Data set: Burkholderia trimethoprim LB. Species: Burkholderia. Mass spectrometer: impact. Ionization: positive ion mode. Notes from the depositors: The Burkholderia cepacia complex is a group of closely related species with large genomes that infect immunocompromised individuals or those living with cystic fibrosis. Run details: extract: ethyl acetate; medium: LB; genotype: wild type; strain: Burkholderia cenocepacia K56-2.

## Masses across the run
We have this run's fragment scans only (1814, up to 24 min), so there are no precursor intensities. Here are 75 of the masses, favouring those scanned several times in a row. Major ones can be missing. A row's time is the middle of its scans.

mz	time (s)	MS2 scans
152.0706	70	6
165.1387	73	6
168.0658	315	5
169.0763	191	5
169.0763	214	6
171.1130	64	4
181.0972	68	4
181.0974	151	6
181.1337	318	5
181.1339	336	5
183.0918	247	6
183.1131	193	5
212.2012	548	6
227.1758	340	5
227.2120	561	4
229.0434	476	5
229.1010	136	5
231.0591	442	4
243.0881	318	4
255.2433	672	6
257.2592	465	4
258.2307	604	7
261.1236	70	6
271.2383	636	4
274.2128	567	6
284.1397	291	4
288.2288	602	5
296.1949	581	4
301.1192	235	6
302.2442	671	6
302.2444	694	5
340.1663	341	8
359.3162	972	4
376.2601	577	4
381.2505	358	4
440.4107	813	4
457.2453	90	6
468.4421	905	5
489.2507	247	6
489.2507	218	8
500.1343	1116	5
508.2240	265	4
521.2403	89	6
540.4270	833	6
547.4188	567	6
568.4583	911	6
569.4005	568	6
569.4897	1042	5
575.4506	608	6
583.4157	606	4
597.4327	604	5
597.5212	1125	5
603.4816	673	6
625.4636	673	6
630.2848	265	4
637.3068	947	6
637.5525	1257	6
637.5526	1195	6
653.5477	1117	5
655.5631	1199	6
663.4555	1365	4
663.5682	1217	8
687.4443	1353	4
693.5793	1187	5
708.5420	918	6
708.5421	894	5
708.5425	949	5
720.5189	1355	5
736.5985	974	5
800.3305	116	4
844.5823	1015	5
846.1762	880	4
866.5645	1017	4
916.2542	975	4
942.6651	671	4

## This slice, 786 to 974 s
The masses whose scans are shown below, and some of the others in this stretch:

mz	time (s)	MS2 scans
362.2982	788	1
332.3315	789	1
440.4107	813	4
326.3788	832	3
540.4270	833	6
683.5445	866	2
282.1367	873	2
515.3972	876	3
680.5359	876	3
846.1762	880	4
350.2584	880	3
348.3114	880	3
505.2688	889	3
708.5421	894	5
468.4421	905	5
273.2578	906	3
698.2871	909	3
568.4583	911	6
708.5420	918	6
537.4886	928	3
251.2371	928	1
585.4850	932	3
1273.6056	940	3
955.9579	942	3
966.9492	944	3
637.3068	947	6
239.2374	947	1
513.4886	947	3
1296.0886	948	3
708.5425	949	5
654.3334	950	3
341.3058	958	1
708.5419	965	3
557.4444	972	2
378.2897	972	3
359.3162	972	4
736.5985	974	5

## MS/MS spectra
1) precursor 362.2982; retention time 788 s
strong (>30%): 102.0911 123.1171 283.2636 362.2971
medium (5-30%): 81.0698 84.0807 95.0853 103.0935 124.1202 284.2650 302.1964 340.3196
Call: Low-mass fragments fit 123.1171 C9H15+, 102.0911 C5H12NO+, 95.0853 C7H11+, 84.0807 C5H10N+, 81.0698 C6H9+.

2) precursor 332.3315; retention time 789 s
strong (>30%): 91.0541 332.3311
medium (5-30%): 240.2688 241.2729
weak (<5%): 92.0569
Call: Benzyl-dimethyl-tetradecylammonium, CCCCCCCCCCCCCC[N+](C)(C)Cc1ccccc1 or a close isomer (C23H42N, [M]+). Estimated probability 0.94.
Peak formulas, by exact mass:
- 332.3311 precursor
- 240.2688 C16H34N+
- 91.0541 C7H7+

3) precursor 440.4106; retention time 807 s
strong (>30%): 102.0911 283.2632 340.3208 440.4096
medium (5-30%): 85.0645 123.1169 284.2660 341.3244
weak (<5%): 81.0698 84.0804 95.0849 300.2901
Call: C27H54NO3+; most likely C27H53NO3 as [M+H]+. No structure assigned. Estimated probability 0.95.
Peak formulas, by exact mass:
- 440.4096 precursor
- 340.3208 C21H42NO2+
- 300.2901 C18H38NO2+
- 283.2632 C18H35O2+
- 123.1169 C9H15+
- 102.0911 C5H12NO+
- 95.0849 C7H11+
- 85.0645 C5H9O+
- 84.0804 C5H10N+
- 81.0698 C6H9+
Candidates for C27H53NO3 [M+H]+, with the chance of each:
- 0.20 CCCCCCCCCCCCCCCC(=O)OCCN1C(C)(C)CC(O)CC1(C)C (in silico)
- 0.80 not listed

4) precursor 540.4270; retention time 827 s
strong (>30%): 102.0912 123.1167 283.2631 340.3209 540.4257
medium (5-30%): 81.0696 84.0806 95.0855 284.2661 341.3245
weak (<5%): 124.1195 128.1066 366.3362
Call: C31H58NO6+; most likely C31H57NO6 as [M+H]+. No structure assigned. Estimated probability 0.95.
Peak formulas, by exact mass:
- 540.4257 precursor
- 366.3362 C23H44NO2+
- 340.3209 C21H42NO2+
- 283.2631 C18H35O2+
- 128.1066 C7H14NO+
- 123.1167 C9H15+
- 102.0912 C5H12NO+
- 95.0855 C7H11+
- 84.0806 C5H10N+
- 81.0696 C6H9+
Candidates for C31H57NO6 [M+H]+, with the chance of each:
- 0.23 CCCCCCCCCCCCCCCC(=O)OCCN1C(C)(C)CC(OC(=O)CCC(=O)O)CC1(C)C (in silico)
- 0.77 not listed

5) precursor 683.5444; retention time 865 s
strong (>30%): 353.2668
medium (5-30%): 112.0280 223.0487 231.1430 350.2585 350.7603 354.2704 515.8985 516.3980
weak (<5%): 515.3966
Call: Composition C38H76NaO8+; not identified further. Estimated probability 0.99.
Peak formulas, by exact mass:
- 353.2668 C19H38NaO4+

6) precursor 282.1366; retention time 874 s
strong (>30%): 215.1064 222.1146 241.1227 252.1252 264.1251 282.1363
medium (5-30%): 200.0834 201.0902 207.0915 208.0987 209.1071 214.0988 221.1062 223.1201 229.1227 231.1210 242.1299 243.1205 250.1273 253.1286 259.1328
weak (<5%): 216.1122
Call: Mass differences fit H2O to 264.1251, CH2O to 252.1252, C2H4O2 to 222.1146.

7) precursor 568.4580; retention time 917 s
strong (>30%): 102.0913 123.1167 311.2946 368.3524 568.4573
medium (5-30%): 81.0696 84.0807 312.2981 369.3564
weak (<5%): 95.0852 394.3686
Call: C33H62NO6+; most likely C33H61NO6 as [M+H]+. No structure assigned. Estimated probability 0.96.
Peak formulas, by exact mass:
- 568.4573 precursor
- 394.3686 C25H48NO2+
- 368.3524 C23H46NO2+
- 311.2946 C20H39O2+
- 123.1167 C9H15+
- 102.0913 C5H12NO+
- 95.0852 C7H11+
- 84.0807 C5H10N+
- 81.0696 C6H9+
Candidates for C33H61NO6 [M+H]+, with the chance of each:
- 0.22 CCCCCCCCCCCCCCCCCC(=O)OCCN1C(C)(C)CC(OC(=O)CCC(=O)O)CC1(C)C (in silico)
- 0.78 not listed

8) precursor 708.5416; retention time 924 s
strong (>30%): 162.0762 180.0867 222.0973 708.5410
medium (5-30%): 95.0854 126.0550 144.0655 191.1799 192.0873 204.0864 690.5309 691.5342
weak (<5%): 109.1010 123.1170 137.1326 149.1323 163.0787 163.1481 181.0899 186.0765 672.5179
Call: [M+H]+ of C41H73NO8. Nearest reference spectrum Bacteriohopanetetrol carbapseudopentose ether, CC(CCC(O)C(O)C(O)COC1C(N)C(O)C(O)C1(O)CO)C1CCC2(C)C1CCC1(C)C2CCC2C3(C)CCCC(C)(C)C3CCC21C; the fit is partial, so an isomer is as likely.
Peak formulas, by exact mass:
- 708.5410 precursor
- 690.5309 C41H72NO7+
- 222.0973 C8H16NO6+
- 204.0864 C8H14NO5+
- 191.1799 C14H23+
- 180.0867 C6H14NO5+
- 163.1481 C12H19+
- 162.0762 C6H12NO4+
- 149.1323 C11H17+
- 144.0655 C6H10NO3+
- 137.1326 C10H17+
- 126.0550 C6H8NO2+
- 123.1170 C9H15+
- 109.1010 C8H13+
- 95.0854 C7H11+

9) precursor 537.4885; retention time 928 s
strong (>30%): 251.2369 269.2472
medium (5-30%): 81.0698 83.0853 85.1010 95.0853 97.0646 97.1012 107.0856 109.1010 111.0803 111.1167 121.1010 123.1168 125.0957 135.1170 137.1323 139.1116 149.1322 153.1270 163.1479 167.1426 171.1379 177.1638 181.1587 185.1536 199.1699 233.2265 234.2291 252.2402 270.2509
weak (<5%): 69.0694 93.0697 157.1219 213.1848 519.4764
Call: Composition C34H65O4+; not identified further. Estimated probability 1.00.
Peak formulas, by exact mass:
- 519.4764 C34H63O3+
- 269.2472 C17H33O2+
- 251.2369 C17H31O+
- 233.2265 C17H29+
- 213.1848 C13H25O2+
- 199.1699 C12H23O2+
- 185.1536 C11H21O2+
- 181.1587 C12H21O+
- 177.1638 C13H21+
- 171.1379 C10H19O2+
- 167.1426 C11H19O+
- 163.1479 C12H19+
- 157.1219 C9H17O2+
- 153.1270 C10H17O+
- 149.1322 C11H17+
- 139.1116 C9H15O+
- 137.1323 C10H17+
- 135.1170 C10H15+
- 125.0957 C8H13O+
- 123.1168 C9H15+
- 121.1010 C9H13+
- 111.1167 C8H15+
- 111.0803 C7H11O+
- 109.1010 C8H13+
- 107.0856 C8H11+
- 97.1012 C7H13+
- 97.0646 C6H9O+
- 95.0853 C7H11+
- 93.0697 C7H9+
- 85.1010 C6H13+
- 83.0853 C6H11+
- 81.0698 C6H9+
- 69.0694 C5H9+

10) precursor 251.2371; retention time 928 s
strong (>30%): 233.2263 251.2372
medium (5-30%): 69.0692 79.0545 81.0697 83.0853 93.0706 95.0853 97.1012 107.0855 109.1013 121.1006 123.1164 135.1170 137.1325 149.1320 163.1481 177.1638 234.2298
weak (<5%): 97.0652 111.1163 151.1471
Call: Composition C17H31O+; not identified further. Estimated probability 1.00.
Peak formulas, by exact mass:
- 251.2372 precursor
- 233.2263 C17H29+
- 177.1638 C13H21+
- 163.1481 C12H19+
- 151.1471 C11H19+
- 149.1320 C11H17+
- 137.1325 C10H17+
- 135.1170 C10H15+
- 123.1164 C9H15+
- 121.1006 C9H13+
- 111.1163 C8H15+
- 109.1013 C8H13+
- 107.0855 C8H11+
- 97.1012 C7H13+
- 97.0652 C6H9O+
- 95.0853 C7H11+
- 93.0706 C7H9+
- 83.0853 C6H11+
- 81.0697 C6H9+
- 79.0545 C6H7+
- 69.0692 C5H9+

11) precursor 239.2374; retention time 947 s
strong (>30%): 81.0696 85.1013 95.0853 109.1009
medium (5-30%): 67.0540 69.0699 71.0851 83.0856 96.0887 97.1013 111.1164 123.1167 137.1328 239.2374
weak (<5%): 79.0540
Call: Composition C16H31O+; not identified further. Estimated probability 1.00.
Peak formulas, by exact mass:
- 239.2374 precursor
- 137.1328 C10H17+
- 123.1167 C9H15+
- 111.1164 C8H15+
- 109.1009 C8H13+
- 97.1013 C7H13+
- 95.0853 C7H11+
- 85.1013 C6H13+
- 83.0856 C6H11+
- 81.0696 C6H9+
- 79.0540 C6H7+
- 71.0851 C5H11+
- 69.0699 C5H9+
- 67.0540 C5H7+

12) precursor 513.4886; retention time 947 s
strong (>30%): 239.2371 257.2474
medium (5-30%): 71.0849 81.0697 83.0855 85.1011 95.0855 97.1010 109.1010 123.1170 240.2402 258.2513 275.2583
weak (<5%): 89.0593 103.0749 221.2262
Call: Composition C32H65O4+; not identified further. Estimated probability 1.00. Likely class: Fatty Acyls.
Peak formulas, by exact mass:
- 275.2583 C16H35O3+
- 257.2474 C16H33O2+
- 239.2371 C16H31O+
- 221.2262 C16H29+
- 123.1170 C9H15+
- 109.1010 C8H13+
- 103.0749 C5H11O2+
- 97.1010 C7H13+
- 95.0855 C7H11+
- 85.1011 C6H13+
- 83.0855 C6H11+
- 81.0697 C6H9+
- 71.0849 C5H11+

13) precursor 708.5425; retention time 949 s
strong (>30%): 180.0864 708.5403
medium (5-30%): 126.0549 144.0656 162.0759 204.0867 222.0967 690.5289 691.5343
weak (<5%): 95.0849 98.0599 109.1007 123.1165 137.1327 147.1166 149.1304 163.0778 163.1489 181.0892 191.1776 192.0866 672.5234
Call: Neutral formula C41H73NO8 ([M+H]+); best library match Bacteriohopanetetrol carbapseudopentose ether, SMILES CC(CCC(O)C(O)C(O)COC1C(N)C(O)C(O)C1(O)CO)C1CCC2(C)C1CCC1(C)C2CCC2C3(C)CCCC(C)(C)C3CCC21C.
Peak formulas, by exact mass:
- 708.5403 precursor
- 690.5289 C41H72NO7+
- 222.0967 C8H16NO6+ from *C(O)COC1C(N)C(O)C(O)C1(O)CO
- 204.0867 C8H14NO5+
- 180.0864 C6H14NO5+ from *OC1C(N)C(O)C(O)C1(O)CO
- 162.0759 C6H12NO4+ from *C1C(N)C(O)C(O)C1(O)CO
- 144.0656 C6H10NO3+
- 137.1327 C10H17+
- 126.0549 C6H8NO2+
- 123.1165 C9H15+
- 109.1007 C8H13+
- 95.0849 C7H11+

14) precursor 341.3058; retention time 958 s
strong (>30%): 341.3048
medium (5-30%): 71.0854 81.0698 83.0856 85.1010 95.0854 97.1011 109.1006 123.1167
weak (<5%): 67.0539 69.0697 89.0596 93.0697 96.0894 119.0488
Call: Composition C21H41O3+; not identified further. Estimated probability 1.00.
Peak formulas, by exact mass:
- 341.3048 precursor
- 123.1167 C9H15+
- 109.1006 C8H13+
- 97.1011 C7H13+
- 95.0854 C7H11+
- 93.0697 C7H9+
- 85.1010 C6H13+
- 83.0856 C6H11+
- 81.0698 C6H9+
- 71.0854 C5H11+
- 69.0697 C5H9+
- 67.0539 C5H7+

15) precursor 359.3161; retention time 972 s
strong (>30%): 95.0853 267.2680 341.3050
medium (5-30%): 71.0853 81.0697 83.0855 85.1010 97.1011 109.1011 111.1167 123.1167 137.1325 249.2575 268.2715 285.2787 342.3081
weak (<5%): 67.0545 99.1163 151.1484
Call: Tentative: MG 18:0 (C21H42O4, [M+H]+).
Peak formulas, by exact mass:
- 341.3050 C21H41O3+
- 285.2787 C18H37O2+
- 267.2680 C18H35O+
- 249.2575 C18H33+
- 151.1484 C11H19+
- 137.1325 C10H17+
- 123.1167 C9H15+
- 111.1167 C8H15+
- 109.1011 C8H13+
- 99.1163 C7H15+
- 97.1011 C7H13+
- 95.0853 C7H11+
- 85.1010 C6H13+
- 83.0855 C6H11+
- 81.0697 C6H9+
- 71.0853 C5H11+
- 67.0545 C5H7+

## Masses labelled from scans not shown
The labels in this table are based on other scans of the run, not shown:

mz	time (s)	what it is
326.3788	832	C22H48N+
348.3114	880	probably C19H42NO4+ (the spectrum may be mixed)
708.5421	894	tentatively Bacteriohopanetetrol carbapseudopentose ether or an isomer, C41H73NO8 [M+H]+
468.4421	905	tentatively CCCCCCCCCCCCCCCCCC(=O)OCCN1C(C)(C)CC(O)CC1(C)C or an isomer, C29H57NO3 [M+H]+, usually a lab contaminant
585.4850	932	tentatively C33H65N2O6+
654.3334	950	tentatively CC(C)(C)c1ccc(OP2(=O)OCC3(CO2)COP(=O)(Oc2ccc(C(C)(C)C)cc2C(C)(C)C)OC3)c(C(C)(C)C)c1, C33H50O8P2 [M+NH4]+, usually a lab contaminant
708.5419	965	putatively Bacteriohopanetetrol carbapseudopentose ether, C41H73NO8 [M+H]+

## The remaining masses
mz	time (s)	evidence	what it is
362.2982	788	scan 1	unassigned
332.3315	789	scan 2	Benzyl-dimethyl-tetradecylammonium or an isomer, C23H42N [M]+, usually a lab contaminant
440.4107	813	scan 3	probably C27H53NO3 [M+H]+
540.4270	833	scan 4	probably C31H57NO6 [M+H]+
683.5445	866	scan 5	C38H76NaO8+
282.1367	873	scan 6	unassigned
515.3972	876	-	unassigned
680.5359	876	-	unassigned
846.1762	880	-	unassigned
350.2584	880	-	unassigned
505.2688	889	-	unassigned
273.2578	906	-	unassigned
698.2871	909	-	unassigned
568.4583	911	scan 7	probably C33H61NO6 [M+H]+
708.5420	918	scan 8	tentatively Bacteriohopanetetrol carbapseudopentose ether or an isomer, C41H73NO8 [M+H]+
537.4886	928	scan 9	C34H65O4+
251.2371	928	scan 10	C17H31O+
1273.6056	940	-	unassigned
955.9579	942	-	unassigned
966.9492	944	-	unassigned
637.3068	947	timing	probably [M+H]+ of the molecule that gives 654.3334 (C33H50O8P2), usually a lab contaminant
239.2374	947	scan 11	C16H31O+
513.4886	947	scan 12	C32H65O4+
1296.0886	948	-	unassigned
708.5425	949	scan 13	putatively Bacteriohopanetetrol carbapseudopentose ether, C41H73NO8 [M+H]+
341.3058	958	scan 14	C21H41O3+
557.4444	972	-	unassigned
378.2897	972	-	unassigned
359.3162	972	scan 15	tentatively MG 18:0 or an isomer, C21H42O4 [M+H]+
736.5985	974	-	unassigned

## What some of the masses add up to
- At 950 s, 2 masses probably come from one molecule, tentatively CC(C)(C)c1ccc(OP2(=O)OCC3(CO2)COP(=O)(Oc2ccc(C(C)(C)C)cc2C(C)(C)C)OC3)c(C(C)(C)C)c1 (C33H50O8P2), usually a lab contaminant: 654.3334 [M+NH4]+ and 637.3068 [M+H]+.